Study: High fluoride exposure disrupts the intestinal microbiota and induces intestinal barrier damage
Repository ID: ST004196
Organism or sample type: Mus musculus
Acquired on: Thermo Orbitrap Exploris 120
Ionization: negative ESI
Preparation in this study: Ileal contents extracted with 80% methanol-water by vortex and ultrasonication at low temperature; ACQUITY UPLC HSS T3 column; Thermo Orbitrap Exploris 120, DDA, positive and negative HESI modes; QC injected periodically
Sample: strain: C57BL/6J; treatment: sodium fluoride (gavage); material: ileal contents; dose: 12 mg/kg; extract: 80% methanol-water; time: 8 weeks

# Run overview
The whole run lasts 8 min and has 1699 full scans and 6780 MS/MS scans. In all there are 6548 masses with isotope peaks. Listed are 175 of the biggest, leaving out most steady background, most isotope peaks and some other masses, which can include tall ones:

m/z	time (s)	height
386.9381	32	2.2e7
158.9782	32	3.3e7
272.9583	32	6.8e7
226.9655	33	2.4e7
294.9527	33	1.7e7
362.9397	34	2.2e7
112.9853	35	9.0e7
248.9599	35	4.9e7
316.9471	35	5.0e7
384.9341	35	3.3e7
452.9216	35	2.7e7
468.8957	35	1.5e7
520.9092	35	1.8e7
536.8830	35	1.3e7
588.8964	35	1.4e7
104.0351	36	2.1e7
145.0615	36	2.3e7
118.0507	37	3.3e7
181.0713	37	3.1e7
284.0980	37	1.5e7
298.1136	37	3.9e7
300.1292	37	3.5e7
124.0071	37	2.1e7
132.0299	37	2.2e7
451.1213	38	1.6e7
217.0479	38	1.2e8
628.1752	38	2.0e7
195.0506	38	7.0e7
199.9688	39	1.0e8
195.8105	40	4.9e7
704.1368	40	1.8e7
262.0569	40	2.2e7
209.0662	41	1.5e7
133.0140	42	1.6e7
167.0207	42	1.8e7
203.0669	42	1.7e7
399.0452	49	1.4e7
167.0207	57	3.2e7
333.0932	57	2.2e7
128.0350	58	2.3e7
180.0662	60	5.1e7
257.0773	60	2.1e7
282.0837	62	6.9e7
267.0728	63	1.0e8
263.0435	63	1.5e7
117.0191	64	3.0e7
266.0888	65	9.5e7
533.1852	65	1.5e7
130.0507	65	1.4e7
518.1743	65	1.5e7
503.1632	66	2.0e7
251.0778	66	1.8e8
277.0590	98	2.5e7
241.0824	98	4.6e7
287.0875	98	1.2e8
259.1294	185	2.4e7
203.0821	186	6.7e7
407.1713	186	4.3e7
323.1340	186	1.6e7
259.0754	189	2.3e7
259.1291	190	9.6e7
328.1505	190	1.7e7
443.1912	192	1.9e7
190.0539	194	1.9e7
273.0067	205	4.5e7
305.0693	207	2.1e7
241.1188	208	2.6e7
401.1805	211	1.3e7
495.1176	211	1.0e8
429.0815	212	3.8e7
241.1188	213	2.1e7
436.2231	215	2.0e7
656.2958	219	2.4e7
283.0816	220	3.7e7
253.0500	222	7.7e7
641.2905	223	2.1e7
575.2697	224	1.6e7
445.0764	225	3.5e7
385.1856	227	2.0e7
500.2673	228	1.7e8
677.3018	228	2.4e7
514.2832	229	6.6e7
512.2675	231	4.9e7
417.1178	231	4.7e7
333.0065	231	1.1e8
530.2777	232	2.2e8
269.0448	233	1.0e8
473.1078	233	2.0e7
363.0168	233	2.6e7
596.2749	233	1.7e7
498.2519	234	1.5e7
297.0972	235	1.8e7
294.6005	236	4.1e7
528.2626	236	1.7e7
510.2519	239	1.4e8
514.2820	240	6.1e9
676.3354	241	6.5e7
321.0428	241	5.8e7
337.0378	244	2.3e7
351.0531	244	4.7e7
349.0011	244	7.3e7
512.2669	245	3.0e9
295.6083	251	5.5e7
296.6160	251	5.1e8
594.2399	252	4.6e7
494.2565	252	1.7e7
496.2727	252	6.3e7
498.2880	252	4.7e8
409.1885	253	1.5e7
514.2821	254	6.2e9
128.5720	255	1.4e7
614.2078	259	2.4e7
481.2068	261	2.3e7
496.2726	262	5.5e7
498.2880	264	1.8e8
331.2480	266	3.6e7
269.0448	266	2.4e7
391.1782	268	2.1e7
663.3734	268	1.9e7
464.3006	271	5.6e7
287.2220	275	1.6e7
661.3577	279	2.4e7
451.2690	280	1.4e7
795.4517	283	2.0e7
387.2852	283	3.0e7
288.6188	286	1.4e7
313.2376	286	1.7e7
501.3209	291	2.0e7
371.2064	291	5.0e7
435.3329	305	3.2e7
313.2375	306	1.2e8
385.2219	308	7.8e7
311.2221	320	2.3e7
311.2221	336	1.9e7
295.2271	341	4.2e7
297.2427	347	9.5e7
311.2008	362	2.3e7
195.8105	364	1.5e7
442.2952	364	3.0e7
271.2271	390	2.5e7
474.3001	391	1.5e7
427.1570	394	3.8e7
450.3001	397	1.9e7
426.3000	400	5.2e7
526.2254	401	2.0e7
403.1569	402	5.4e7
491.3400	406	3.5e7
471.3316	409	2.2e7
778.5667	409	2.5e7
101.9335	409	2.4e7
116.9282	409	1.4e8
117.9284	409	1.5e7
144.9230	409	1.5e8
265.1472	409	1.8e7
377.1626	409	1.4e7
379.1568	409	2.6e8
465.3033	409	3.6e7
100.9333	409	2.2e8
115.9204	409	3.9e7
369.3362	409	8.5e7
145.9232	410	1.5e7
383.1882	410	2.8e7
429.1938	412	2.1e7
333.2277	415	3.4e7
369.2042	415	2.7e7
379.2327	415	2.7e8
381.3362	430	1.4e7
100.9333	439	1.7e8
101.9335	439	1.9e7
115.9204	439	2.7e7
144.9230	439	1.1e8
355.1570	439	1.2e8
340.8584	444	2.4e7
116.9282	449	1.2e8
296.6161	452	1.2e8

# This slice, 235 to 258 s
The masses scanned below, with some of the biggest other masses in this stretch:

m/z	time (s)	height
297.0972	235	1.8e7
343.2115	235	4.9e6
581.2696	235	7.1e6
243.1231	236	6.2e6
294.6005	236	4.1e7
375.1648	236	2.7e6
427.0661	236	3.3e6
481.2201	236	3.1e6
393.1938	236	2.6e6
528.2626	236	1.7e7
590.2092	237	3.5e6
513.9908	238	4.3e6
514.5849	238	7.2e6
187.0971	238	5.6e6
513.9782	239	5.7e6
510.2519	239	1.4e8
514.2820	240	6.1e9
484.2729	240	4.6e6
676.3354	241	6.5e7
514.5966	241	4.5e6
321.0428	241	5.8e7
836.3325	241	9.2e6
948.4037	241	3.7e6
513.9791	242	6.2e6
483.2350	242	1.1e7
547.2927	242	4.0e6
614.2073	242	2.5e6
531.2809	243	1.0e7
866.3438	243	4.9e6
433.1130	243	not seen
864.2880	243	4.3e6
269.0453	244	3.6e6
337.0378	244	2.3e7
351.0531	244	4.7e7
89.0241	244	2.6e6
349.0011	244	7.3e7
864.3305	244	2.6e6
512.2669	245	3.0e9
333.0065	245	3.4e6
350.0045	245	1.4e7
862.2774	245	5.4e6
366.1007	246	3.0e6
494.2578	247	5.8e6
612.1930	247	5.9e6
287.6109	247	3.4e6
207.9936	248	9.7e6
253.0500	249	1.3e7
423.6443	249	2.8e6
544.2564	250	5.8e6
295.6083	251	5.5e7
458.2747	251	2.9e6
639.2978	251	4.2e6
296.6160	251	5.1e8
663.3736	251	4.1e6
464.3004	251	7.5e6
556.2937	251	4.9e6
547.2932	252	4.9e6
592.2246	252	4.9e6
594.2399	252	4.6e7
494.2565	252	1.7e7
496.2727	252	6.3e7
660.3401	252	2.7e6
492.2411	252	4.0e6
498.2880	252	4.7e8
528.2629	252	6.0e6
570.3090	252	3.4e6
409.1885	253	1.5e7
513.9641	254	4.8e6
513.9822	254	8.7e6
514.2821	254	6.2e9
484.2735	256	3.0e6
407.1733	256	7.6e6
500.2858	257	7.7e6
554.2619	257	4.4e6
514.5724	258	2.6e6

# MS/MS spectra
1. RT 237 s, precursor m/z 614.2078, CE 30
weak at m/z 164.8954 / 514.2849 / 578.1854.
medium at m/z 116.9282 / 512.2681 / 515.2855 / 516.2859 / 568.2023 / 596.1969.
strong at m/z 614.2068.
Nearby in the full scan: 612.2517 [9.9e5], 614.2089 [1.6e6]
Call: Neutral losses: H2O to 596.1969, CH2O2 to 568.2023.

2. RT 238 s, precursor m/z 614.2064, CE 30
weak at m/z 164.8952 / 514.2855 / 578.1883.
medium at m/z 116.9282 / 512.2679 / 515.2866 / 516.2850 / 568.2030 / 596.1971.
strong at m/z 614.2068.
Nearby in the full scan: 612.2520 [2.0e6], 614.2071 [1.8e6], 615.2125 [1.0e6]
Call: Best ion formula, uncertain: C26H41NNaO10S2-. Another ion of the same compound would help confirm this.

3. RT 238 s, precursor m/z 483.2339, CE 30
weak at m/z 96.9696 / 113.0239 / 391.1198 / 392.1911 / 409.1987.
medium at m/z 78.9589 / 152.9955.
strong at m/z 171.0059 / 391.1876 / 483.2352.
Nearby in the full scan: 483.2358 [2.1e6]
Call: C21H40O10P-; most likely C21H41O10P as [M-H]-. No structure assigned. Confidence 0.80.
Fragment ions:
m/z 483.2352 C21H40O10P- precursor
m/z 409.1987 C18H34O8P- loss of C3H6O2
m/z 391.1876 C18H32O7P- loss of C3H8O3
m/z 171.0059 C3H8O6P-
m/z 152.9955 C3H6O5P-
m/z 78.9589 O3P-

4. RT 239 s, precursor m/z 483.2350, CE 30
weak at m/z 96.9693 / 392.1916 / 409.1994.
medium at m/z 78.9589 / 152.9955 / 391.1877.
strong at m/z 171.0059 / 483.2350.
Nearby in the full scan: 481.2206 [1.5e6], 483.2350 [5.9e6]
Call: C21H40O10P-; most likely C21H41O10P as [M-H]-. No structure assigned. Confidence 0.80. Likely class: Glycerophospholipids.
Fragment ions:
m/z 483.2350 C21H40O10P- precursor
m/z 409.1994 C18H34O8P- loss of C3H6O2
m/z 391.1877 C18H32O7P- loss of C3H8O3
m/z 171.0059 C3H8O6P-
m/z 152.9955 C3H6O5P-
m/z 78.9589 O3P-

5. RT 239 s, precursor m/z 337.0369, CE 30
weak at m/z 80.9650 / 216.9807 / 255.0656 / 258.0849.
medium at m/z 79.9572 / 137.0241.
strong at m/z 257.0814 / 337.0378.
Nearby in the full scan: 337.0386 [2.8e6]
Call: C15H13O7S-; most likely C15H14O7S as [M-H]-. No structure assigned. Confidence 0.98.
Fragment ions:
m/z 337.0378 C15H13O7S- precursor
m/z 257.0814 C15H13O4- loss of SO3
m/z 255.0656 C15H11O4- loss of H2O3S
m/z 137.0241 C7H5O3-
m/z 80.9650 HO3S-

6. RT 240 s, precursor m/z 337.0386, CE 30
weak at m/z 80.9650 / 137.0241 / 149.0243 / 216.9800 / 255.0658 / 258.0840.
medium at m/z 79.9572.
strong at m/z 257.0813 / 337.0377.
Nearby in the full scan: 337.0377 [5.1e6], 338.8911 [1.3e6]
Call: C15H13O7S-; most likely C15H14O7S as [M-H]-. No structure assigned. Confidence 0.98.
Fragment ions:
m/z 337.0377 C15H13O7S- precursor
m/z 257.0813 C15H13O4- loss of SO3
m/z 137.0241 C7H5O3-
m/z 80.9650 HO3S-

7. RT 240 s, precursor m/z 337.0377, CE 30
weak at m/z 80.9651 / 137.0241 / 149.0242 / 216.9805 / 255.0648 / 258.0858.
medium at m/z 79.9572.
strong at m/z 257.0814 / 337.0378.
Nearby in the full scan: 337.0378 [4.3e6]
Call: Ion formula C15H13O7S-; adduct and structure open. Confidence 0.98.
Fragment ions:
m/z 337.0378 C15H13O7S- precursor
m/z 257.0814 C15H13O4- loss of SO3
m/z 137.0241 C7H5O3-
m/z 80.9651 HO3S-

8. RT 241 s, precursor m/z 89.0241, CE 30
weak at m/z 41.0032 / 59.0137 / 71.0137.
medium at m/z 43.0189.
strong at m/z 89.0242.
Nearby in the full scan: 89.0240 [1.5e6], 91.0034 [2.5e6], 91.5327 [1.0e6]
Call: Ion formula C3H5O3-; adduct and structure open. Confidence 1.00.
Fragment ions:
m/z 89.0242 C3H5O3- precursor
m/z 71.0137 C3H3O2- loss of H2O
m/z 59.0137 C2H3O2- loss of CH2O
m/z 43.0189 C2H3O- loss of CH2O2
m/z 41.0032 C2HO- loss of CH4O2

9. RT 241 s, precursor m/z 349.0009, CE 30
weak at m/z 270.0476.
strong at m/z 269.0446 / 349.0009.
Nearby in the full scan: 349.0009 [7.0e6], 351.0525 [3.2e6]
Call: C15H9O8S-; most likely C15H10O8S as [M-H]-. No structure assigned. Confidence 0.96.
Fragment ions:
m/z 349.0009 C15H9O8S- precursor
m/z 269.0446 C15H9O5- loss of SO3

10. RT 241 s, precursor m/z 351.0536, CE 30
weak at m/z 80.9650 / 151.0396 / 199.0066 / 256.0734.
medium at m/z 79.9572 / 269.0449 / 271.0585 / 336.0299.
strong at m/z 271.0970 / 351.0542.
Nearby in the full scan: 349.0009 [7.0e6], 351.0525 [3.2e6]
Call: Ion formula C16H15O7S-; adduct and structure open. Confidence 0.94.
Fragment ions:
m/z 351.0542 C16H15O7S- precursor
m/z 336.0299 C15H12O7S-•
m/z 271.0970 C16H15O4- loss of SO3
m/z 269.0449 C15H9O5-
m/z 199.0066 C8H7O4S-
m/z 151.0396 C8H7O3-

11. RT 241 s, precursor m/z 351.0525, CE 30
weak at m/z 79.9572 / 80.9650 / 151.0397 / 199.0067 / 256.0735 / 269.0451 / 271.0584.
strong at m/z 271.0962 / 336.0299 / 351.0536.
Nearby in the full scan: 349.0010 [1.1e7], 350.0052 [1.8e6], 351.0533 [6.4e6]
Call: C16H15O7S-; most likely C16H16O7S as [M-H]-. No structure assigned. Confidence 0.92.
Fragment ions:
m/z 351.0536 C16H15O7S- precursor
m/z 336.0299 C15H12O7S-•
m/z 271.0962 C16H15O4- loss of SO3
m/z 269.0451 C15H9O5-
m/z 199.0067 C8H7O4S-
m/z 151.0397 C8H7O3-

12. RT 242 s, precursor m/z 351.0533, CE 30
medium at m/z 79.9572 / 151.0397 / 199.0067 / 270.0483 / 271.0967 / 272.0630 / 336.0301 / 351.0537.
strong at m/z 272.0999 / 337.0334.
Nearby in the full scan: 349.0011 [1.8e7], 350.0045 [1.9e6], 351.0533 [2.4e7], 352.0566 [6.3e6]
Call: Ion formula C16H15O7S-; adduct and structure open. This scan alone may not settle the call. Much of the strong signal is not assigned to this ion.

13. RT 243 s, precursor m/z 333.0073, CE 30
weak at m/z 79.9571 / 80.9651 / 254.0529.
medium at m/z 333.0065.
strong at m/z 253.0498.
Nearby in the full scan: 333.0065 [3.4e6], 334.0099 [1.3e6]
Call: C15H9O7S-; most likely C15H10O7S as [M-H]-. No structure assigned. Confidence 0.99.
Fragment ions:
m/z 333.0065 C15H9O7S- precursor
m/z 253.0498 C15H9O4- loss of SO3
Structure candidates for C15H10O7S [M-H]-, most likely first:
0.10 Daidzein 4'-sulfate, O=c1c(-c2ccc(OS(=O)(=O)O)cc2)coc2cc(O)ccc12
0.03 [3-(4-hydroxyphenyl)-4-oxochromen-7-yl] hydrogen sulfate, O=c1c(-c2ccc(O)cc2)coc2cc(OS(=O)(=O)O)ccc12
0.87 none of these

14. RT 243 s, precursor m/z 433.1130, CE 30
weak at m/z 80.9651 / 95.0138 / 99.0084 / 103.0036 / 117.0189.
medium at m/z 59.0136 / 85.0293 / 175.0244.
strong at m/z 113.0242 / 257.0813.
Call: C21H21O10-; most likely C21H22O10 as [M-H]-. No structure assigned. Confidence 0.76.
Fragment ions:
m/z 257.0813 C15H13O4-
m/z 175.0244 C6H7O6-
m/z 117.0189 C4H5O4-
m/z 113.0242 C5H5O3-
m/z 103.0036 C3H3O4-
m/z 99.0084 C4H3O3-
m/z 95.0138 C5H3O2-
m/z 85.0293 C4H5O2-
m/z 59.0136 C2H3O2-

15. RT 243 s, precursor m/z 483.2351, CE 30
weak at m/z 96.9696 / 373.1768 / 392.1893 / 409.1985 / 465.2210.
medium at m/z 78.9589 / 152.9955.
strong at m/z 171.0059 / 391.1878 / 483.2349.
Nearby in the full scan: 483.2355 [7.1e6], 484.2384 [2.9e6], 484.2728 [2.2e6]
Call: C21H40O10P-; most likely C21H41O10P as [M-H]-. No structure assigned. Confidence 0.80. Likely class: Glycerophospholipids.
Fragment ions:
m/z 483.2349 C21H40O10P- precursor
m/z 409.1985 C18H34O8P- loss of C3H6O2
m/z 391.1878 C18H32O7P- loss of C3H8O3
m/z 171.0059 C3H8O6P-
m/z 152.9955 C3H6O5P-
m/z 96.9696 H2O4P-
m/z 78.9589 O3P-

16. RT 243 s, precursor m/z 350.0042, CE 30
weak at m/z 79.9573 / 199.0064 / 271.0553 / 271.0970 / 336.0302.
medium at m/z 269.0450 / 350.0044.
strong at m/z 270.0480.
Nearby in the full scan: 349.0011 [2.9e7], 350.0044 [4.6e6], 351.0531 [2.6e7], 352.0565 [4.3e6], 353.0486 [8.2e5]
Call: Ion formula C15H9O8S-; adduct and structure open. The selected precursor is its M+1 isotope peak.

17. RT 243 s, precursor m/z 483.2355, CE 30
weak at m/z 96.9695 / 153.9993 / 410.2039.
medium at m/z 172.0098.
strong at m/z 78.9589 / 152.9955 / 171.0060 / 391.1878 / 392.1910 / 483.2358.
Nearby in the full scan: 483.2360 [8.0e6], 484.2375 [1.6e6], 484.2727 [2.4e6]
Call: C21H40O10P-; most likely C21H41O10P as [M-H]-. No structure assigned. Confidence 0.85. Likely class: Glycerophospholipids.
Fragment ions:
m/z 483.2358 C21H40O10P- precursor
m/z 391.1878 C18H32O7P- loss of C3H8O3
m/z 171.0060 C3H8O6P-
m/z 152.9955 C3H6O5P-
m/z 96.9695 H2O4P-
m/z 78.9589 O3P-

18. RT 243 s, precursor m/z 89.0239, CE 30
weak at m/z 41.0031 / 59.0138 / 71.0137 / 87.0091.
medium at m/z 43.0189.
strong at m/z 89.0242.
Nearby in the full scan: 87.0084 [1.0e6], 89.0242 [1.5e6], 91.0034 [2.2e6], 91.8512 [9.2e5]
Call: Ion formula C3H5O3-; adduct and structure open. Confidence 1.00.
Fragment ions:
m/z 89.0242 C3H5O3- precursor
m/z 71.0137 C3H3O2- loss of H2O
m/z 59.0138 C2H3O2- loss of CH2O
m/z 43.0189 C2H3O- loss of CH2O2
m/z 41.0031 C2HO- loss of CH4O2

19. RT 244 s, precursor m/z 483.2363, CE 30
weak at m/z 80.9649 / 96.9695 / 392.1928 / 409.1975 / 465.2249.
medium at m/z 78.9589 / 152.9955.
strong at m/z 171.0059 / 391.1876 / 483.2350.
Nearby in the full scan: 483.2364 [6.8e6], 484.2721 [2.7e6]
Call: C21H40O10P-; most likely C21H41O10P as [M-H]-. No structure assigned. Confidence 0.80. Likely class: Glycerophospholipids.
Fragment ions:
m/z 483.2350 C21H40O10P- precursor
m/z 391.1876 C18H32O7P- loss of C3H8O3
m/z 171.0059 C3H8O6P-
m/z 152.9955 C3H6O5P-
m/z 96.9695 H2O4P-
m/z 78.9589 O3P-

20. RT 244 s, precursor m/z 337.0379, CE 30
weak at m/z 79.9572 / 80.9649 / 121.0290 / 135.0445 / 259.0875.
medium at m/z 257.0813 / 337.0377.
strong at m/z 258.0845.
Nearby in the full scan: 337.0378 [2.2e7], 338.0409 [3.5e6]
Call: C15H13O7S-; most likely C15H14O7S as [M-H]-. No structure assigned. Much of the strong signal is not assigned to this ion.

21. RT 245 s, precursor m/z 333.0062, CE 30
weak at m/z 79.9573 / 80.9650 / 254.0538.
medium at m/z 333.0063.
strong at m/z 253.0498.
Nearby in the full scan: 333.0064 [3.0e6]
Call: C15H9O7S-; most likely C15H10O7S as [M-H]-. No structure assigned. Confidence 0.99.
Fragment ions:
m/z 333.0063 C15H9O7S- precursor
m/z 253.0498 C15H9O4- loss of SO3
Structure candidates for C15H10O7S [M-H]-, most likely first:
0.10 Daidzein 4'-sulfate, O=c1c(-c2ccc(OS(=O)(=O)O)cc2)coc2cc(O)ccc12
0.03 [3-(4-hydroxyphenyl)-4-oxochromen-7-yl] hydrogen sulfate, O=c1c(-c2ccc(O)cc2)coc2cc(OS(=O)(=O)O)ccc12
0.87 none of these

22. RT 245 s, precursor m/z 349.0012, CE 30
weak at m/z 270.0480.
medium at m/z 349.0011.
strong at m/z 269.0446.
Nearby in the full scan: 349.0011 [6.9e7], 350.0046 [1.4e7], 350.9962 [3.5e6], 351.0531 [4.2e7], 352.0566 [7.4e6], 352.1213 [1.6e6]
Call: C15H9O8S-; most likely C15H10O8S as [M-H]-. No structure assigned. Confidence 0.96.
Fragment ions:
m/z 349.0011 C15H9O8S- precursor
m/z 269.0446 C15H9O5- loss of SO3

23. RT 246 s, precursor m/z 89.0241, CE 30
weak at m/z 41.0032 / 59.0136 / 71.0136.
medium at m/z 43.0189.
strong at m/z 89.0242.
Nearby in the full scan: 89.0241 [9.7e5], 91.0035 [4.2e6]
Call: Ion formula C3H5O3-; adduct and structure open. Confidence 1.00.
Fragment ions:
m/z 89.0242 C3H5O3- precursor
m/z 71.0136 C3H3O2- loss of H2O
m/z 59.0136 C2H3O2- loss of CH2O
m/z 43.0189 C2H3O- loss of CH2O2
m/z 41.0032 C2HO- loss of CH4O2

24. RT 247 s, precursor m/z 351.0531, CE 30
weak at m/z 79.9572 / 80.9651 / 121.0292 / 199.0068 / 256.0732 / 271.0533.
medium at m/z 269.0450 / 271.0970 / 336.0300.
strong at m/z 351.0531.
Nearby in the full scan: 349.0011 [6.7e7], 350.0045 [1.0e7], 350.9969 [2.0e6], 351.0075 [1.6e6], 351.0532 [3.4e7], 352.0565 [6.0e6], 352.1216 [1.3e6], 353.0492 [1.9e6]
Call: C16H15O7S-; most likely C16H16O7S as [M-H]-. No structure assigned. Confidence 0.92.
Fragment ions:
m/z 351.0531 C16H15O7S- precursor
m/z 336.0300 C15H12O7S-•
m/z 271.0970 C16H15O4- loss of SO3
m/z 269.0450 C15H9O5-
m/z 199.0068 C8H7O4S-
m/z 121.0292 C7H5O2-
m/z 80.9651 HO3S-

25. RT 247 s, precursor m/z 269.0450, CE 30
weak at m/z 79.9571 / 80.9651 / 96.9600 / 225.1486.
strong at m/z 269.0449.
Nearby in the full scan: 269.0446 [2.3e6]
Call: Appears at about the same time as scan 9, whose fragments include this mass, so it may be a piece formed before the scan. From this scan alone: Ion formula C15H9O5-; adduct and structure open. Possibly formed in the source.

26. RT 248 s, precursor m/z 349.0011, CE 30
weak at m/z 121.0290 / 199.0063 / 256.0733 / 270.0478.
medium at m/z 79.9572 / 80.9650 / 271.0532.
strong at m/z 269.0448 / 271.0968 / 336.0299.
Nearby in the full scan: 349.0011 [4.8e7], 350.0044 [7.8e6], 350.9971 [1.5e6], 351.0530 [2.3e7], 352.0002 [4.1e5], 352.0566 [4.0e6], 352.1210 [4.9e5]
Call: C15H9O8S-; most likely C15H10O8S as [M-H]-. No structure assigned. Much of the strong signal is not assigned to this ion.

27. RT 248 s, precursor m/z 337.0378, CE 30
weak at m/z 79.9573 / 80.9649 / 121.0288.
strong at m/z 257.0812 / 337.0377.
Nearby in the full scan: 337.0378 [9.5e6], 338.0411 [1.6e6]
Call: C15H13O7S-; most likely C15H14O7S as [M-H]-. No structure assigned. Confidence 0.98.
Fragment ions:
m/z 337.0377 C15H13O7S- precursor
m/z 257.0812 C15H13O4- loss of SO3

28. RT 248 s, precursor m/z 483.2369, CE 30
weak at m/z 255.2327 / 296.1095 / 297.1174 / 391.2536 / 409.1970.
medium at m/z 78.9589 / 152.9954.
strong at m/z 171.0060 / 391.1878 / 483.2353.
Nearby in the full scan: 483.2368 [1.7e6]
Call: C21H40O10P-; most likely C21H41O10P as [M-H]-. No structure assigned. Confidence 0.79. Likely class: Glycerophospholipids.
Fragment ions:
m/z 483.2353 C21H40O10P- precursor
m/z 391.1878 C18H32O7P- loss of C3H8O3
m/z 255.2327 C16H31O2-
m/z 171.0060 C3H8O6P-
m/z 152.9954 C3H6O5P-
m/z 78.9589 O3P-

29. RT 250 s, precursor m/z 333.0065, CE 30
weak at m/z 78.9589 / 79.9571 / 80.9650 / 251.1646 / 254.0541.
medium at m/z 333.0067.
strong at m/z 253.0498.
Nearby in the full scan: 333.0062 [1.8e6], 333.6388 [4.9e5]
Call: C15H9O7S-; most likely C15H10O7S as [M-H]-. No structure assigned. Confidence 0.99.
Fragment ions:
m/z 333.0067 C15H9O7S- precursor
m/z 253.0498 C15H9O4- loss of SO3
Structure candidates for C15H10O7S [M-H]-, most likely first:
0.10 Daidzein 4'-sulfate, O=c1c(-c2ccc(OS(=O)(=O)O)cc2)coc2cc(O)ccc12
0.03 [3-(4-hydroxyphenyl)-4-oxochromen-7-yl] hydrogen sulfate, O=c1c(-c2ccc(O)cc2)coc2cc(OS(=O)(=O)O)ccc12
0.87 none of these

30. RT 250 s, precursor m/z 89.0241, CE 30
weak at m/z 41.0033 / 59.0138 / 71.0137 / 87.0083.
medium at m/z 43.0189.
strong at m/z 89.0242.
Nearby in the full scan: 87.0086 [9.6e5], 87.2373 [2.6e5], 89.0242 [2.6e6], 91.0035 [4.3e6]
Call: Ion formula C3H5O3-; adduct and structure open. Possibly formed in the source. Confidence 1.00.
Fragment ions:
m/z 89.0242 C3H5O3- precursor
m/z 71.0137 C3H3O2- loss of H2O
m/z 59.0138 C2H3O2- loss of CH2O
m/z 43.0189 C2H3O- loss of CH2O2
m/z 41.0033 C2HO- loss of CH4O2

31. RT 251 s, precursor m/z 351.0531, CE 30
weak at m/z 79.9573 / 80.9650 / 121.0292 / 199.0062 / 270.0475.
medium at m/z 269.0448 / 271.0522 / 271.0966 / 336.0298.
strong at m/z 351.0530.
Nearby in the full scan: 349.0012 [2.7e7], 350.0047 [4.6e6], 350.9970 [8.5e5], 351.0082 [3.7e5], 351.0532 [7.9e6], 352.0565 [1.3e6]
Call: C16H15O7S-; most likely C16H16O7S as [M-H]-. No structure assigned. Confidence 0.92.
Fragment ions:
m/z 351.0530 C16H15O7S- precursor
m/z 336.0298 C15H12O7S-•
m/z 271.0966 C16H15O4- loss of SO3
m/z 269.0448 C15H9O5-
m/z 199.0062 C8H7O4S-
m/z 121.0292 C7H5O2-
m/z 80.9650 HO3S-

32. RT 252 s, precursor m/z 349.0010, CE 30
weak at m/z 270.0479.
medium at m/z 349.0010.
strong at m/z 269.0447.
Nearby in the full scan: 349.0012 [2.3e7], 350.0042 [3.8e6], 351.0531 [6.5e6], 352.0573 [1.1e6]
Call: C15H9O8S-; most likely C15H10O8S as [M-H]-. No structure assigned. Confidence 0.96.
Fragment ions:
m/z 349.0010 C15H9O8S- precursor
m/z 269.0447 C15H9O5- loss of SO3

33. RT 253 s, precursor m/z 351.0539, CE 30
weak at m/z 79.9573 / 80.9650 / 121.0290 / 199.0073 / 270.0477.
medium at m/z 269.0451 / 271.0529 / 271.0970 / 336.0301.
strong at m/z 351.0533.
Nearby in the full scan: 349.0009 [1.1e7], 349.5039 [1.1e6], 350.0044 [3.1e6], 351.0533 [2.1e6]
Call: C16H15O7S-; most likely C16H16O7S as [M-H]-. No structure assigned. Confidence 0.92.
Fragment ions:
m/z 351.0533 C16H15O7S- precursor
m/z 336.0301 C15H12O7S-•
m/z 271.0970 C16H15O4- loss of SO3
m/z 269.0451 C15H9O5-
m/z 199.0073 C8H7O4S-
m/z 121.0290 C7H5O2-
m/z 80.9650 HO3S-

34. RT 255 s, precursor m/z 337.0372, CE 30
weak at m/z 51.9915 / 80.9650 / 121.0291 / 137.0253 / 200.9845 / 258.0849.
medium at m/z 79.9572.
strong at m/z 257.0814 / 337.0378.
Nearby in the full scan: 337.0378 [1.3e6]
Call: C15H13O7S-; most likely C15H14O7S as [M-H]-. No structure assigned. Confidence 0.98.
Fragment ions:
m/z 337.0378 C15H13O7S- precursor
m/z 257.0814 C15H13O4- loss of SO3

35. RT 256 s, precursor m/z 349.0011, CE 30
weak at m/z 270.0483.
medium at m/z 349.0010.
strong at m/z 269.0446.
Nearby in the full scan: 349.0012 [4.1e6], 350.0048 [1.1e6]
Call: C15H9O8S-; most likely C15H10O8S as [M-H]-. No structure assigned. Confidence 0.96.
Fragment ions:
m/z 349.0010 C15H9O8S- precursor
m/z 269.0446 C15H9O5- loss of SO3

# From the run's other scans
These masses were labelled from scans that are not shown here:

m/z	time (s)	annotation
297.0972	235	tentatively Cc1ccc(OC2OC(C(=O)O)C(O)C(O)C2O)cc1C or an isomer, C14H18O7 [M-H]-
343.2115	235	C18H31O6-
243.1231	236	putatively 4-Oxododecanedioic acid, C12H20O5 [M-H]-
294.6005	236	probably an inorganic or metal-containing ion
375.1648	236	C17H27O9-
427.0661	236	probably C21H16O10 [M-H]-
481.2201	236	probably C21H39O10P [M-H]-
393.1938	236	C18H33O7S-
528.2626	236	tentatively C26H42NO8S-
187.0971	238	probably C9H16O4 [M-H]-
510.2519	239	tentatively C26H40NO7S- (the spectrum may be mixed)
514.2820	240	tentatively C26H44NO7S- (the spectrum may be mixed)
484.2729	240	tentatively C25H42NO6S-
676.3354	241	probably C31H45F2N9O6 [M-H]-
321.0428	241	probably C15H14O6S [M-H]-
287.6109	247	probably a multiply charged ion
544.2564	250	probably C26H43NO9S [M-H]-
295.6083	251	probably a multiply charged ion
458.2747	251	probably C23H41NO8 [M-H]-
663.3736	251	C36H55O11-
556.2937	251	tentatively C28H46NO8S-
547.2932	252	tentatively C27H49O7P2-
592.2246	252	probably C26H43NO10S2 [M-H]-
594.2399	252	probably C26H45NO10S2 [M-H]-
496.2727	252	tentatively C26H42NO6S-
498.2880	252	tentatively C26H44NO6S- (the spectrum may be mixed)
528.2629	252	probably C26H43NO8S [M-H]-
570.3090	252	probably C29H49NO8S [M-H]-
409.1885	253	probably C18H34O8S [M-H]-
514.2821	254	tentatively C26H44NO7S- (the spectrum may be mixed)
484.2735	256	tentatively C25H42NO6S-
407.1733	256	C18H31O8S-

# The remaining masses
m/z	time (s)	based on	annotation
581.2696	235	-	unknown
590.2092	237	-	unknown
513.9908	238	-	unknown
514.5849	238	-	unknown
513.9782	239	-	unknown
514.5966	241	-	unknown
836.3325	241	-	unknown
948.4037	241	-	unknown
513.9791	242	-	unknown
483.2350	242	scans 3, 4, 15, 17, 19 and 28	probably C21H41O10P [M-H]-
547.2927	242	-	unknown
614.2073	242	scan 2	tentatively C26H41NNaO10S2-
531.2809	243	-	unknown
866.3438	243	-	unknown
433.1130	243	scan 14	probably C21H22O10 [M-H]- (not in the survey scan, so doubtful)
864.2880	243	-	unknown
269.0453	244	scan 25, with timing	C15H9O5-, probably an in-source fragment of the molecule that gives 349.0011 (C15H10O8S)
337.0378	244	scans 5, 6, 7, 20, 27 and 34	probably C15H14O7S [M-H]-
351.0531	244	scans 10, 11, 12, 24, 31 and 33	probably C16H16O7S [M-H]-
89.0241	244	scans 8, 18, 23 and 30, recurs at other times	C3H5O3- (perhaps background, or a peak's tail)
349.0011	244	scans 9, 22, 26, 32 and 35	probably C15H10O8S [M-H]-
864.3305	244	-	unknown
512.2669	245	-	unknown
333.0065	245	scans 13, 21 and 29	probably C15H10O7S [M-H]-
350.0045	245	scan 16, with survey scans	probably an isotope peak of 349.0011
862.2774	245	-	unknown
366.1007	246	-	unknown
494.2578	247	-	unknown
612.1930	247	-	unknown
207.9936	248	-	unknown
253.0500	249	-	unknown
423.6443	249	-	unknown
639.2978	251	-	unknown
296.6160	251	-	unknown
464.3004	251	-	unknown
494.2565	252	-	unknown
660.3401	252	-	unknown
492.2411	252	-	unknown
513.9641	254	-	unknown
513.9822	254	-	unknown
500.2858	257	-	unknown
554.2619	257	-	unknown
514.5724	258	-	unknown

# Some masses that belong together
- At 244 s, 2 masses probably come from one molecule, C15H10O8S: 349.0011 [M-H]- and 269.0453 fragment.